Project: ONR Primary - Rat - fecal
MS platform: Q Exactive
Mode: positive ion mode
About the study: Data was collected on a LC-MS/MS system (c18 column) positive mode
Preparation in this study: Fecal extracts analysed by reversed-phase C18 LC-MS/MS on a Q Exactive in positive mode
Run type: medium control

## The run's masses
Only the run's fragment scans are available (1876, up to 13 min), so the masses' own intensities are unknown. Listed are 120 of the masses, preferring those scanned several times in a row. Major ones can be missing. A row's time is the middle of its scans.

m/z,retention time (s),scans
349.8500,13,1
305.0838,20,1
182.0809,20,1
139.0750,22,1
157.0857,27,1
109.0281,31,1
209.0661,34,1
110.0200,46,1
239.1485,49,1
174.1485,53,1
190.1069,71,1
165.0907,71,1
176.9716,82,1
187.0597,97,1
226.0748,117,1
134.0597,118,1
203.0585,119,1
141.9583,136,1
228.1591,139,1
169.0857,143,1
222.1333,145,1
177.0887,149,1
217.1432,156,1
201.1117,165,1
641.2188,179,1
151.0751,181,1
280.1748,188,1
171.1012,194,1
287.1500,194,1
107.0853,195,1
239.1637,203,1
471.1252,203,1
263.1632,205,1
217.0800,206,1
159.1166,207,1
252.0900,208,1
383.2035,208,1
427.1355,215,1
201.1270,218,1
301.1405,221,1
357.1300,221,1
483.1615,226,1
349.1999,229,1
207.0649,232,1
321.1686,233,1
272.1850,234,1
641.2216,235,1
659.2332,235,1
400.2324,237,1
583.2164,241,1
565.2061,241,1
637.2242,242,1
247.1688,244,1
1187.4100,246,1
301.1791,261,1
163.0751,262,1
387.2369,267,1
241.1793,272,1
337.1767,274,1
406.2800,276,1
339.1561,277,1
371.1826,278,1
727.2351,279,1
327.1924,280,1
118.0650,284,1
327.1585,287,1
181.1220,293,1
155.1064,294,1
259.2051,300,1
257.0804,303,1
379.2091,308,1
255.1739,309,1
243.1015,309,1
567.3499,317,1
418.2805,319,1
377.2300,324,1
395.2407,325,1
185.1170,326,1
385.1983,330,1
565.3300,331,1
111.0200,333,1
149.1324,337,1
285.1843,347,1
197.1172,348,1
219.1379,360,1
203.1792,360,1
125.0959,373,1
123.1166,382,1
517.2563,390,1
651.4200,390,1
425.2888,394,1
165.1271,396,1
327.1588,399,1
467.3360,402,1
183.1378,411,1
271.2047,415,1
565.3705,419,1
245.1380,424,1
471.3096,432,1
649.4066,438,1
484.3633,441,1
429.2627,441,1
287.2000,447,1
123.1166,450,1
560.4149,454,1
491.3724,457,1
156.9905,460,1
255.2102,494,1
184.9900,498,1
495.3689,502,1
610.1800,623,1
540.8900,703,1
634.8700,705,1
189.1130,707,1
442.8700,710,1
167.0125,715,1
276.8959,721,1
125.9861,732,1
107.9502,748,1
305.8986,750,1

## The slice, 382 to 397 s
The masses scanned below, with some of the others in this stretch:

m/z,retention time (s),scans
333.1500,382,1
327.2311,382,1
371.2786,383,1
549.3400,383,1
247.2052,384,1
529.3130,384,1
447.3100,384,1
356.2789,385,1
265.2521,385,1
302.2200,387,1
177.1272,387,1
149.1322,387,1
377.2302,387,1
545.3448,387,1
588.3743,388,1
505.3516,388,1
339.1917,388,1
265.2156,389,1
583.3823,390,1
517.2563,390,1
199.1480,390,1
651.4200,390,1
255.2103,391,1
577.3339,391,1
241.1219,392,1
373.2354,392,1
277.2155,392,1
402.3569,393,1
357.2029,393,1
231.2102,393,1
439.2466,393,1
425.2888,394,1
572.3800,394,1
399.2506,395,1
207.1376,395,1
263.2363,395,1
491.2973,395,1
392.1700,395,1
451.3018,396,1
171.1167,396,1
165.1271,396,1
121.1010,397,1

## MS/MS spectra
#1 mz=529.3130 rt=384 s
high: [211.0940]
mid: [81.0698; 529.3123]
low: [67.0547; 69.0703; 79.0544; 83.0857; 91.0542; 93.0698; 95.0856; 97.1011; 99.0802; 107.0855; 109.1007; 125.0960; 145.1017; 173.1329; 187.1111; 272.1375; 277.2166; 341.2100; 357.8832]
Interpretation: Low-mass fragments fit 107.0855 C8H11+, 93.0698 C7H9+, 81.0698 C6H9+, 67.0547 C5H7+. Tentative formulas, best first: C29H46NaO7+ 0.30.

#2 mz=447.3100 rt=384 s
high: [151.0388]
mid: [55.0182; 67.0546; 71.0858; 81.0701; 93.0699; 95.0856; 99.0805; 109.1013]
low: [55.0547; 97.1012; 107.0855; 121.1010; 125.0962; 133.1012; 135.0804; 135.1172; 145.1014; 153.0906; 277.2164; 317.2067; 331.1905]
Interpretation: Ion formula probably C27H43O5+. (p = 0.57).
Annotated peaks: 55.0182 C3H3O+; 55.0547 C4H7+; 67.0546 C5H7+; 71.0858 C5H11+; 81.0701 C6H9+; 93.0699 C7H9+; 95.0856 C7H11+; 97.1012 C7H13+; 99.0805 C6H11O+; 107.0855 C8H11+; 109.1013 C8H13+; 121.1010 C9H13+; 125.0962 C8H13O+; 133.1012 C10H13+; 135.0804 C9H11O+; 135.1172 C10H15+; 145.1014 C11H13+; 151.0388 C8H7O3+; 153.0906 C9H13O2+; 277.2164 C18H29O2+; 331.1905 C20H27O4+

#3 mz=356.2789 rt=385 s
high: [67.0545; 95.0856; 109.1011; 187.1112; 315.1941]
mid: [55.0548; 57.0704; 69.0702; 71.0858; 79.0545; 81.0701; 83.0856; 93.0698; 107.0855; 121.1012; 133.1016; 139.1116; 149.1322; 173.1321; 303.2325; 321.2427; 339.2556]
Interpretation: Ion C20H38NO4+, likely [M+NH4]+ of C20H34O4; structure open. (p = 0.82). Likely class: Prenol lipids.
Annotated peaks: 55.0548 C4H7+; 57.0704 C4H9+; 67.0545 C5H7+; 69.0702 C5H9+; 71.0858 C5H11+; 79.0545 C6H7+; 81.0701 C6H9+; 83.0856 C6H11+; 93.0698 C7H9+; 95.0856 C7H11+; 107.0855 C8H11+; 109.1011 C8H13+; 121.1012 C9H13+; 133.1016 C10H13+; 139.1116 C9H15O+; 149.1322 C11H17+; 173.1321 C13H17+; 187.1112 C13H15O+; 303.2325 C20H31O2+ (loss of 2 H2O + NH3); 321.2427 C20H33O3+ (loss of H2O + NH3)

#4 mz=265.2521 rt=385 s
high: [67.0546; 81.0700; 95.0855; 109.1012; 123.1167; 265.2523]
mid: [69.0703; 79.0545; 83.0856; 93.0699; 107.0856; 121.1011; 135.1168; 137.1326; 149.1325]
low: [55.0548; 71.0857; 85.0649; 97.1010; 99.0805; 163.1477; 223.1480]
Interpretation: Composition C18H33O+; not identified further. (p = 1.00).
Annotated peaks: 55.0548 C4H7+; 67.0546 C5H7+; 69.0703 C5H9+; 71.0857 C5H11+; 79.0545 C6H7+; 81.0700 C6H9+; 83.0856 C6H11+; 85.0649 C5H9O+; 93.0699 C7H9+; 95.0855 C7H11+; 97.1010 C7H13+; 99.0805 C6H11O+; 107.0856 C8H11+; 109.1012 C8H13+; 121.1011 C9H13+; 123.1167 C9H15+; 135.1168 C10H15+; 137.1326 C10H17+; 149.1325 C11H17+; 163.1477 C12H19+; 265.2523 C18H33O+ (precursor)

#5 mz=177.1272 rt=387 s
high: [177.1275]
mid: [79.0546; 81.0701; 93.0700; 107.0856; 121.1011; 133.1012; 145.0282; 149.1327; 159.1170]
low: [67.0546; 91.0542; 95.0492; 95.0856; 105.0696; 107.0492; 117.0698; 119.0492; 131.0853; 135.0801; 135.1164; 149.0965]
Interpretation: Composition C12H17O+; not identified further. (p = 1.00).
Annotated peaks: 67.0546 C5H7+; 79.0546 C6H7+ (loss of C6H10O); 81.0701 C6H9+ (loss of C6H8O); 91.0542 C7H7+ (loss of C5H10O); 93.0700 C7H9+ (loss of C5H8O); 95.0492 C6H7O+ (loss of C6H10); 95.0856 C7H11+ (loss of C5H6O); 105.0696 C8H9+ (loss of C4H8O); 107.0492 C7H7O+ (loss of C5H10); 107.0856 C8H11+ (loss of C4H6O); 117.0698 C9H9+ (loss of C3H8O); 119.0492 C8H7O+ (loss of C4H10); 121.1011 C9H13+ (loss of C3H4O); 131.0853 C10H11+ (loss of C2H6O); 133.1012 C10H13+ (loss of C2H4O); 135.0801 C9H11O+ (loss of C3H6); 135.1164 C10H15+ (loss of C2H2O); 149.0965 C10H13O+ (loss of C2H4); 149.1327 C11H17+ (loss of CO); 159.1170 C12H15+ (loss of H2O); 177.1275 C12H17O+ (precursor)

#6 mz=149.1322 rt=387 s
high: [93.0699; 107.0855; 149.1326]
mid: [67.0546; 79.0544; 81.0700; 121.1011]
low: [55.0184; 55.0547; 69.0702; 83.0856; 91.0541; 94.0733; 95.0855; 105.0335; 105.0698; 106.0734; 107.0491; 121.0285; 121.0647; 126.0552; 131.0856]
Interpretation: Composition C11H17+; not identified further. (p = 1.00).
Annotated peaks: 55.0547 C4H7+ (loss of C7H10); 67.0546 C5H7+ (loss of C6H10); 69.0702 C5H9+ (loss of C6H8); 79.0544 C6H7+ (loss of C5H10); 81.0700 C6H9+ (loss of C5H8); 83.0856 C6H11+ (loss of C5H6); 91.0541 C7H7+ (loss of C4H10); 93.0699 C7H9+ (loss of C4H8); 95.0855 C7H11+ (loss of C4H6); 105.0698 C8H9+ (loss of C3H8); 107.0855 C8H11+ (loss of C3H6); 121.1011 C9H13+ (loss of C2H4); 149.1326 C11H17+ (precursor)

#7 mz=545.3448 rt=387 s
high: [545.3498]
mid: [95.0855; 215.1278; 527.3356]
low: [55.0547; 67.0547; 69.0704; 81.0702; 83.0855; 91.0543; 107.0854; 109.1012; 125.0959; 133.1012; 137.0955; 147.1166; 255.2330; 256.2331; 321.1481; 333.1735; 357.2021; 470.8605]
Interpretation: Losses from the precursor: H2O to 527.3356. Tentative formulas, best first: C32H49O7+ 0.63; C31H46N4NaO3+ 0.11. Assuming C32H49O7+: assigned ions: 527.3356 C32H47O6+, 215.1278 C11H19O4+, 147.1166 C11H15+, 137.0955 C9H13O+, 133.1012 C10H13+, 125.0959 C8H13O+, 109.1012 C8H13+, 107.0854 C8H11+, 95.0855 C7H11+, 91.0543 C7H7+, 83.0855 C6H11+, 81.0702 C6H9+, 69.0704 C5H9+, 67.0547 C5H7+, 55.0547 C4H7+.

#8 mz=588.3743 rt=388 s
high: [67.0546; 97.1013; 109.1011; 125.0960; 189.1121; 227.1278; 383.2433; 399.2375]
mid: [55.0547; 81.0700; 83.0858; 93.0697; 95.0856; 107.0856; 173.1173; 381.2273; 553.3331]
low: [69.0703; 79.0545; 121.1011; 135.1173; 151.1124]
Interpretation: Ion formula probably C30H54NO10+.
Annotated peaks: 55.0547 C4H7+; 67.0546 C5H7+; 69.0703 C5H9+; 79.0545 C6H7+; 81.0700 C6H9+; 83.0858 C6H11+; 93.0697 C7H9+; 95.0856 C7H11+; 97.1013 C7H13+; 107.0856 C8H11+; 109.1011 C8H13+; 121.1011 C9H13+; 125.0960 C8H13O+; 135.1173 C10H15+; 151.1124 C10H15O+; 173.1173 C9H17O3+; 189.1121 C9H17O4+; 227.1278 C12H19O4+; 381.2273 C21H33O6+; 383.2433 C21H35O6+; 399.2375 C21H35O7+

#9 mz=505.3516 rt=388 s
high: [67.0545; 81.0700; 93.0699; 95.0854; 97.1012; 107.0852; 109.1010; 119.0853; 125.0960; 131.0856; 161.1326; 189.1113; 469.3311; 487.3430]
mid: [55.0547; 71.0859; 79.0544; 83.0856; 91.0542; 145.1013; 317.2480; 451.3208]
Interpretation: Composition C30H49O6+; not identified further. (p = 0.99).
Annotated peaks: 55.0547 C4H7+; 67.0545 C5H7+; 71.0859 C5H11+; 79.0544 C6H7+; 81.0700 C6H9+; 83.0856 C6H11+; 91.0542 C7H7+; 93.0699 C7H9+; 95.0854 C7H11+; 97.1012 C7H13+; 107.0852 C8H11+; 109.1010 C8H13+; 119.0853 C9H11+; 125.0960 C8H13O+; 131.0856 C10H11+; 145.1013 C11H13+; 161.1326 C12H17+; 189.1113 C9H17O4+; 317.2480 C21H33O2+; 451.3208 C30H43O3+ (loss of 3 H2O); 469.3311 C30H45O4+ (loss of 2 H2O); 487.3430 C30H47O5+ (loss of H2O)

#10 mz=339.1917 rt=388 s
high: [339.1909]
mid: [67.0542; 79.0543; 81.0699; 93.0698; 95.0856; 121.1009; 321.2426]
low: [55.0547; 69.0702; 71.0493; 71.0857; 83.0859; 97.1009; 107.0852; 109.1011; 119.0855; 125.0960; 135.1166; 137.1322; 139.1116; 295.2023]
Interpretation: Ion formula probably C20H28NaO3+. (p = 0.81).
Annotated peaks: 55.0547 C4H7+; 67.0542 C5H7+; 69.0702 C5H9+; 71.0493 C4H7O+; 71.0857 C5H11+; 79.0543 C6H7+; 81.0699 C6H9+; 83.0859 C6H11+; 93.0698 C7H9+; 95.0856 C7H11+; 97.1009 C7H13+; 107.0852 C8H11+; 109.1011 C8H13+; 119.0855 C9H11+; 121.1009 C9H13+; 125.0960 C8H13O+; 135.1166 C10H15+; 137.1322 C10H17+; 139.1116 C9H15O+; 295.2023 C19H28NaO+ (loss of CO2); 339.1909 C20H28NaO3+ (precursor)

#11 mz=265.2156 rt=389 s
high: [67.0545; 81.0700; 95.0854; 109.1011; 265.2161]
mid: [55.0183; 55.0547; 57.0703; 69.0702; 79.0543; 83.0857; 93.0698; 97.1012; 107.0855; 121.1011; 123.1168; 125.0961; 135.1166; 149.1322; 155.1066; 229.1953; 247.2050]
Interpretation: Composition C17H29O2+; not identified further. (p = 1.00). Likely class: Fatty Acyls.
Annotated peaks: 55.0183 C3H3O+; 55.0547 C4H7+; 57.0703 C4H9+; 67.0545 C5H7+; 69.0702 C5H9+; 79.0543 C6H7+; 81.0700 C6H9+; 83.0857 C6H11+; 93.0698 C7H9+; 95.0854 C7H11+; 97.1012 C7H13+; 107.0855 C8H11+; 109.1011 C8H13+; 121.1011 C9H13+; 123.1168 C9H15+; 125.0961 C8H13O+; 135.1166 C10H15+; 149.1322 C11H17+; 155.1066 C9H15O2+; 229.1953 C17H25+ (loss of 2 H2O); 247.2050 C17H27O+ (loss of H2O); 265.2161 C17H29O2+ (precursor)

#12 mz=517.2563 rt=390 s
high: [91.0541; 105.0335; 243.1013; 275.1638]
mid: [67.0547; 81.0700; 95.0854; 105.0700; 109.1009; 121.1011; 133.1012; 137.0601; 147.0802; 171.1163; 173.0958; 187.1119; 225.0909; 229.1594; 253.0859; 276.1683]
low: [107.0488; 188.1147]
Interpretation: Tentative formulas, best first: C24H41N2O8S+ 0.59. The first would be C24H40N2O8S as [M+H]+. Assuming C24H41N2O8S+: peaks explained: 275.1638 C17H23O3+, 229.1594 C16H21O+, 187.1119 C13H15O+, 173.0958 C12H13O+, 171.1163 C13H15+, 147.0802 C10H11O+, 137.0601 C8H9O2+, 133.1012 C10H13+, 121.1011 C9H13+, 109.1009 C8H13+, 107.0488 C7H7O+, 105.0700 C8H9+, 105.0335 C7H5O+, 95.0854 C7H11+, 91.0541 C7H7+, 81.0700 C6H9+, 67.0547 C5H7+.

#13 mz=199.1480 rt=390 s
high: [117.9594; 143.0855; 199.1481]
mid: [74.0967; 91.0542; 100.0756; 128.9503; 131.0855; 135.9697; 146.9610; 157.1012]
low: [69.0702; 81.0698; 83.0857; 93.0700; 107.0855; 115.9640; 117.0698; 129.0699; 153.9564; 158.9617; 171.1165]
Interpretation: Ion formula probably C15H19+. (p = 0.53).
Annotated peaks: 69.0702 C5H9+; 81.0698 C6H9+; 83.0857 C6H11+; 91.0542 C7H7+; 93.0700 C7H9+; 107.0855 C8H11+ (loss of C7H8); 117.0698 C9H9+ (loss of C6H10); 129.0699 C10H9+ (loss of C5H10); 131.0855 C10H11+ (loss of C5H8); 143.0855 C11H11+ (loss of C4H8); 157.1012 C12H13+ (loss of C3H6); 171.1165 C13H15+ (loss of C2H4); 199.1481 C15H19+ (precursor)

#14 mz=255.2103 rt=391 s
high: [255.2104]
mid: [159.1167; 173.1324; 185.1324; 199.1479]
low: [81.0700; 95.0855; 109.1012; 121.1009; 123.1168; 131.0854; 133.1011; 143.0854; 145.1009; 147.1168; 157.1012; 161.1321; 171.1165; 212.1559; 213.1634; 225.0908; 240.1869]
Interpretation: Composition C19H27+; not identified further. (p = 1.00).
Annotated peaks: 81.0700 C6H9+; 95.0855 C7H11+; 109.1012 C8H13+; 121.1009 C9H13+; 123.1168 C9H15+; 131.0854 C10H11+; 133.1011 C10H13+; 143.0854 C11H11+; 145.1009 C11H13+; 147.1168 C11H15+; 157.1012 C12H13+ (loss of C7H14); 159.1167 C12H15+ (loss of C7H12); 161.1321 C12H17+ (loss of C7H10); 171.1165 C13H15+ (loss of C6H12); 173.1324 C13H17+ (loss of C6H10); 185.1324 C14H17+ (loss of C5H10); 199.1479 C15H19+ (loss of C4H8); 212.1559 C16H20+•; 213.1634 C16H21+ (loss of C3H6); 240.1869 C18H24+•; 255.2104 C19H27+ (precursor)

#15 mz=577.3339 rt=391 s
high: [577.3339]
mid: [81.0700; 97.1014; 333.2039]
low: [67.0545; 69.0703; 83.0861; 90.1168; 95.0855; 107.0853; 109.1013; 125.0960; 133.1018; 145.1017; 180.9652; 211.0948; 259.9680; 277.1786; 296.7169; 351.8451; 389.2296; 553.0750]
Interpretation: Ion formula probably C30H50NaO9+. (p = 0.73).
Annotated peaks: 67.0545 C5H7+; 69.0703 C5H9+; 81.0700 C6H9+; 83.0861 C6H11+; 95.0855 C7H11+; 97.1014 C7H13+; 107.0853 C8H11+; 109.1013 C8H13+; 125.0960 C8H13O+; 133.1018 C10H13+; 145.1017 C11H13+; 211.0948 C9H16NaO4+; 333.2039 C18H30NaO4+; 389.2296 C21H34NaO5+; 577.3339 C30H50NaO9+ (precursor)

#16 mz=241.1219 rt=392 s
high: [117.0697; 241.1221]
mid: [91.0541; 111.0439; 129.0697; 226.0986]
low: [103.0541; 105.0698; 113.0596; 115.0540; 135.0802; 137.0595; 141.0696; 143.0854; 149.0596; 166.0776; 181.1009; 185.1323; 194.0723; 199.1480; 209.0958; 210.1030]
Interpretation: Composition C16H17O2+; not identified further. (p = 1.00).
Annotated peaks: 91.0541 C7H7+; 103.0541 C8H7+; 105.0698 C8H9+; 111.0439 C6H7O2+; 113.0596 C6H9O2+; 115.0540 C9H7+; 117.0697 C9H9+; 129.0697 C10H9+; 135.0802 C9H11O+; 137.0595 C8H9O2+; 141.0696 C11H9+; 143.0854 C11H11+ (loss of C5H6O2); 149.0596 C9H9O2+ (loss of C7H8); 181.1009 C14H13+ (loss of C2H4O2); 185.1323 C14H17+ (loss of C2O2); 194.0723 C14H10O+•; 209.0958 C15H13O+ (loss of CH4O); 226.0986 C15H14O2+•; 241.1221 C16H17O2+ (precursor)

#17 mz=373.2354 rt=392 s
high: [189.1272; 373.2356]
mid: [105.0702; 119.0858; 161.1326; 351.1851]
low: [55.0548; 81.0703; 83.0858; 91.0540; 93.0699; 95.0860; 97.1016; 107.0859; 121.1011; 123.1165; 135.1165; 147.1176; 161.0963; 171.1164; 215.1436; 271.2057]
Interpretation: Low-mass fragments fit 171.1164 C13H15+, 161.1326 C12H17+, 123.1165 C9H15+, 121.1011 C9H13+, 119.0858 C9H11+, 107.0859 C8H11+, 105.0702 C8H9+, 97.1016 C7H13+, 95.0860 C7H11+, 93.0699 C7H9+, 91.0540 C7H7+, 83.0858 C6H11+, 81.0703 C6H9+.

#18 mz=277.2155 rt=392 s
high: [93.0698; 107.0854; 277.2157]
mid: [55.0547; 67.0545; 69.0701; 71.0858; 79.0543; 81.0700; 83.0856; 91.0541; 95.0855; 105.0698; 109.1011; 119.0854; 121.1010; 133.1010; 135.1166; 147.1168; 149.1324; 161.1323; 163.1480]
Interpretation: Composition C18H29O2+; not identified further. (p = 1.00).
Annotated peaks: 55.0547 C4H7+; 67.0545 C5H7+; 69.0701 C5H9+; 71.0858 C5H11+; 79.0543 C6H7+; 81.0700 C6H9+; 83.0856 C6H11+; 91.0541 C7H7+; 93.0698 C7H9+; 95.0855 C7H11+; 105.0698 C8H9+; 107.0854 C8H11+; 109.1011 C8H13+; 119.0854 C9H11+; 121.1010 C9H13+; 133.1010 C10H13+; 135.1166 C10H15+; 147.1168 C11H15+; 149.1324 C11H17+; 161.1323 C12H17+; 163.1480 C12H19+; 277.2157 C18H29O2+ (precursor)

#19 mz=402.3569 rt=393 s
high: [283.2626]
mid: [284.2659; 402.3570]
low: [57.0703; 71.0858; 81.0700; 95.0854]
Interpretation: Composition C23H48NO4+; not identified further. (p = 0.98).
Annotated peaks: 283.2626 C18H35O2+; 402.3570 C23H48NO4+ (precursor)

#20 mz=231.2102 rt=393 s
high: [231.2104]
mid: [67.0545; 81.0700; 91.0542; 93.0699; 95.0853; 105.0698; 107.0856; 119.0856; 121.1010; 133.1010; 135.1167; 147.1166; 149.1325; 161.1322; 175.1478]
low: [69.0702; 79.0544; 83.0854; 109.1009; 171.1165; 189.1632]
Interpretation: Composition C17H27+; not identified further. (p = 1.00).
Annotated peaks: 67.0545 C5H7+; 69.0702 C5H9+; 79.0544 C6H7+; 81.0700 C6H9+; 83.0854 C6H11+; 91.0542 C7H7+; 93.0699 C7H9+; 95.0853 C7H11+; 105.0698 C8H9+; 107.0856 C8H11+; 109.1009 C8H13+; 119.0856 C9H11+; 121.1010 C9H13+; 133.1010 C10H13+ (loss of C7H14); 135.1167 C10H15+ (loss of C7H12); 147.1166 C11H15+ (loss of C6H12); 149.1325 C11H17+ (loss of C6H10); 161.1322 C12H17+ (loss of C5H10); 175.1478 C13H19+ (loss of C4H8); 189.1632 C14H21+ (loss of C3H6); 231.2104 C17H27+ (precursor)

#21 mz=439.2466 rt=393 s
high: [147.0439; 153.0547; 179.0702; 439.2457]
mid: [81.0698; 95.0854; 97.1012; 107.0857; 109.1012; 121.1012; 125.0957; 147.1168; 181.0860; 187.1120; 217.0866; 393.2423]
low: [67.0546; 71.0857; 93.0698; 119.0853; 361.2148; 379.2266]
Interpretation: Precursor ion composition C27H35O5+; no structure assigned.
Annotated peaks: 67.0546 C5H7+; 71.0857 C5H11+; 81.0698 C6H9+; 93.0698 C7H9+; 95.0854 C7H11+; 97.1012 C7H13+; 107.0857 C8H11+; 109.1012 C8H13+; 119.0853 C9H11+; 121.1012 C9H13+; 125.0957 C8H13O+; 147.0439 C9H7O2+; 147.1168 C11H15+; 153.0547 C8H9O3+; 179.0702 C10H11O3+; 181.0860 C10H13O3+; 187.1120 C13H15O+; 217.0866 C13H13O3+; 379.2266 C25H31O3+ (loss of C2H4O2); 393.2423 C26H33O3+ (loss of CH2O2); 439.2457 C27H35O5+ (precursor)

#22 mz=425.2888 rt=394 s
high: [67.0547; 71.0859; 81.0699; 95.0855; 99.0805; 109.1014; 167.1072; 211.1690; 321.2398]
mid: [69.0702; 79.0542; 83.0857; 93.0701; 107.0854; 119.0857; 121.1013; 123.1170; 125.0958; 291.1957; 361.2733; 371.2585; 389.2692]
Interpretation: Ion formula probably C24H41O6+. (p = 0.82).
Annotated peaks: 67.0547 C5H7+; 69.0702 C5H9+; 71.0859 C5H11+; 79.0542 C6H7+; 81.0699 C6H9+; 83.0857 C6H11+; 93.0701 C7H9+; 95.0855 C7H11+; 99.0805 C6H11O+; 107.0854 C8H11+; 109.1014 C8H13+; 119.0857 C9H11+; 121.1013 C9H13+; 123.1170 C9H15+; 125.0958 C8H13O+; 167.1072 C10H15O2+; 211.1690 C13H23O2+; 291.1957 C18H27O3+; 361.2733 C23H37O3+ (loss of CH2O2 + H2O); 371.2585 C24H35O3+ (loss of 3 H2O); 389.2692 C24H37O4+ (loss of 2 H2O)

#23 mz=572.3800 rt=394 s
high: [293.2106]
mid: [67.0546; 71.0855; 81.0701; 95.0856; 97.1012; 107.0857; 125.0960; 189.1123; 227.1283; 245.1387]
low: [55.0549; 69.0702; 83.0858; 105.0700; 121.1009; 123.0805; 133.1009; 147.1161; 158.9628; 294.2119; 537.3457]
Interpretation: Ion C30H54NO9+, likely [M+NH4]+ of C30H50O9; structure open. This scan alone may not settle the call. (p = 0.73).
Annotated peaks: 55.0549 C4H7+; 67.0546 C5H7+; 69.0702 C5H9+; 71.0855 C5H11+; 81.0701 C6H9+; 83.0858 C6H11+; 95.0856 C7H11+; 97.1012 C7H13+; 105.0700 C8H9+; 107.0857 C8H11+; 121.1009 C9H13+; 123.0805 C8H11O+; 125.0960 C8H13O+; 133.1009 C10H13+; 147.1161 C11H15+; 189.1123 C9H17O4+; 227.1283 C12H19O4+; 245.1387 C12H21O5+; 293.2106 C18H29O3+

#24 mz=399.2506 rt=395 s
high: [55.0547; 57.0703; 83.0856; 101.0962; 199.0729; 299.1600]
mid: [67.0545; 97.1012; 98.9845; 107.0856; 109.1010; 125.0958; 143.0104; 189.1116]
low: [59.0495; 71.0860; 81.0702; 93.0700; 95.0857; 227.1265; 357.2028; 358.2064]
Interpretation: Best structure, with high confidence: Tri(butoxyethyl)phosphate, CCCCOCCOP(=O)(OCCOCCCC)OCCOCCCC (C18H39O7P, [M+H]+). (p = 0.93). Likely class: Organic phosphoric acids and derivatives.
Annotated peaks: 55.0547 C4H7+; 57.0703 C4H9+ from *CCCC; 59.0495 C3H7O+; 67.0545 C5H7+; 71.0860 C5H11+; 81.0702 C6H9+; 83.0856 C6H11+; 93.0700 C7H9+; 95.0857 C7H11+; 97.1012 C7H13+; 98.9845 H4O4P+; 101.0962 C6H13O+ from *CCOCCCC; 107.0856 C8H11+; 109.1010 C8H13+; 125.0958 C8H13O+; 143.0104 C2H8O5P+; 189.1116 C9H17O4+; 199.0729 C6H16O5P+; 357.2028 C15H34O7P+ (loss of C3H6)
Candidates for C18H39O7P [M+H]+, with the chance of each: Tri(butoxyethyl)phosphate, CCCCOCCOP(=O)(OCCOCCCC)OCCOCCCC: 0.93; not listed: 0.07

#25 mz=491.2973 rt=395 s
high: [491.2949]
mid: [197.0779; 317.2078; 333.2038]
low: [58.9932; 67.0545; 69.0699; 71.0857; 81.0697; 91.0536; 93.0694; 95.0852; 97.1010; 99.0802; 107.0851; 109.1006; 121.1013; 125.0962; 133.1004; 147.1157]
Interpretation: Ion C26H44NaO7+, likely [M+Na]+ of C26H44O7; structure open. (p = 0.92).
Annotated peaks: 67.0545 C5H7+; 69.0699 C5H9+; 71.0857 C5H11+; 81.0697 C6H9+; 91.0536 C7H7+; 93.0694 C7H9+; 95.0852 C7H11+; 97.1010 C7H13+; 99.0802 C6H11O+; 107.0851 C8H11+; 109.1006 C8H13+; 121.1013 C9H13+; 125.0962 C8H13O+; 133.1004 C10H13+; 197.0779 C8H14NaO4+; 317.2078 C18H30NaO3+; 333.2038 C18H30NaO4+; 491.2949 C26H44NaO7+ (precursor)

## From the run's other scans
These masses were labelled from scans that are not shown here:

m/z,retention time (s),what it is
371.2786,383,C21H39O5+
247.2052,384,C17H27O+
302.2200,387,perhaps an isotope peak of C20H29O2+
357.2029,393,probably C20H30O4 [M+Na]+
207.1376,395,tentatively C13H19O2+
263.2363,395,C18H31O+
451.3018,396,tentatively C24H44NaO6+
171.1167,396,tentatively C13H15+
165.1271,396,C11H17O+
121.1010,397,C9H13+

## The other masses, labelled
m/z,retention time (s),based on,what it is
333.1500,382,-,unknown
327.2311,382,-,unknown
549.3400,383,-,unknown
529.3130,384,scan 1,unknown
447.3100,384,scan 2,tentatively C27H43O5+
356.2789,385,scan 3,probably C20H34O4 [M+NH4]+
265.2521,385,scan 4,C18H33O+
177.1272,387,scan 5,C12H17O+
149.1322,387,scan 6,C11H17+
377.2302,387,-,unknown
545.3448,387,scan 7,unknown
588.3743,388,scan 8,tentatively C30H54NO10+
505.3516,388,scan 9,C30H49O6+
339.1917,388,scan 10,tentatively C20H28NaO3+
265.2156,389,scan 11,C17H29O2+
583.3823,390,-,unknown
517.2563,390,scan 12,unknown
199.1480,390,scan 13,tentatively C15H19+
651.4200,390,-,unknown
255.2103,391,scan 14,C19H27+
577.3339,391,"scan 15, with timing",probably [M+Na]+ of the molecule that gives 572.3800 (C30H50O9)
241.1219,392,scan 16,C16H17O2+
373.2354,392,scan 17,unknown
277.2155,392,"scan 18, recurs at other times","C18H29O2+ (perhaps background, or a peak's tail)"
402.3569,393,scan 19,C23H48NO4+
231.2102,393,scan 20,C17H27+
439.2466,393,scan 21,C27H35O5+
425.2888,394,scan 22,tentatively C24H41O6+
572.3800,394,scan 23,probably C30H50O9 [M+NH4]+
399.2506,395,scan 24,"Tri(butoxyethyl)phosphate, C18H39O7P [M+H]+, usually a lab contaminant"
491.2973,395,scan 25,probably C26H44O7 [M+Na]+
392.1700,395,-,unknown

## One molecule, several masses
- At 394 s, 2 masses probably come from one molecule, C30H50O9: 572.3800 [M+NH4]+ and 577.3339 [M+Na]+.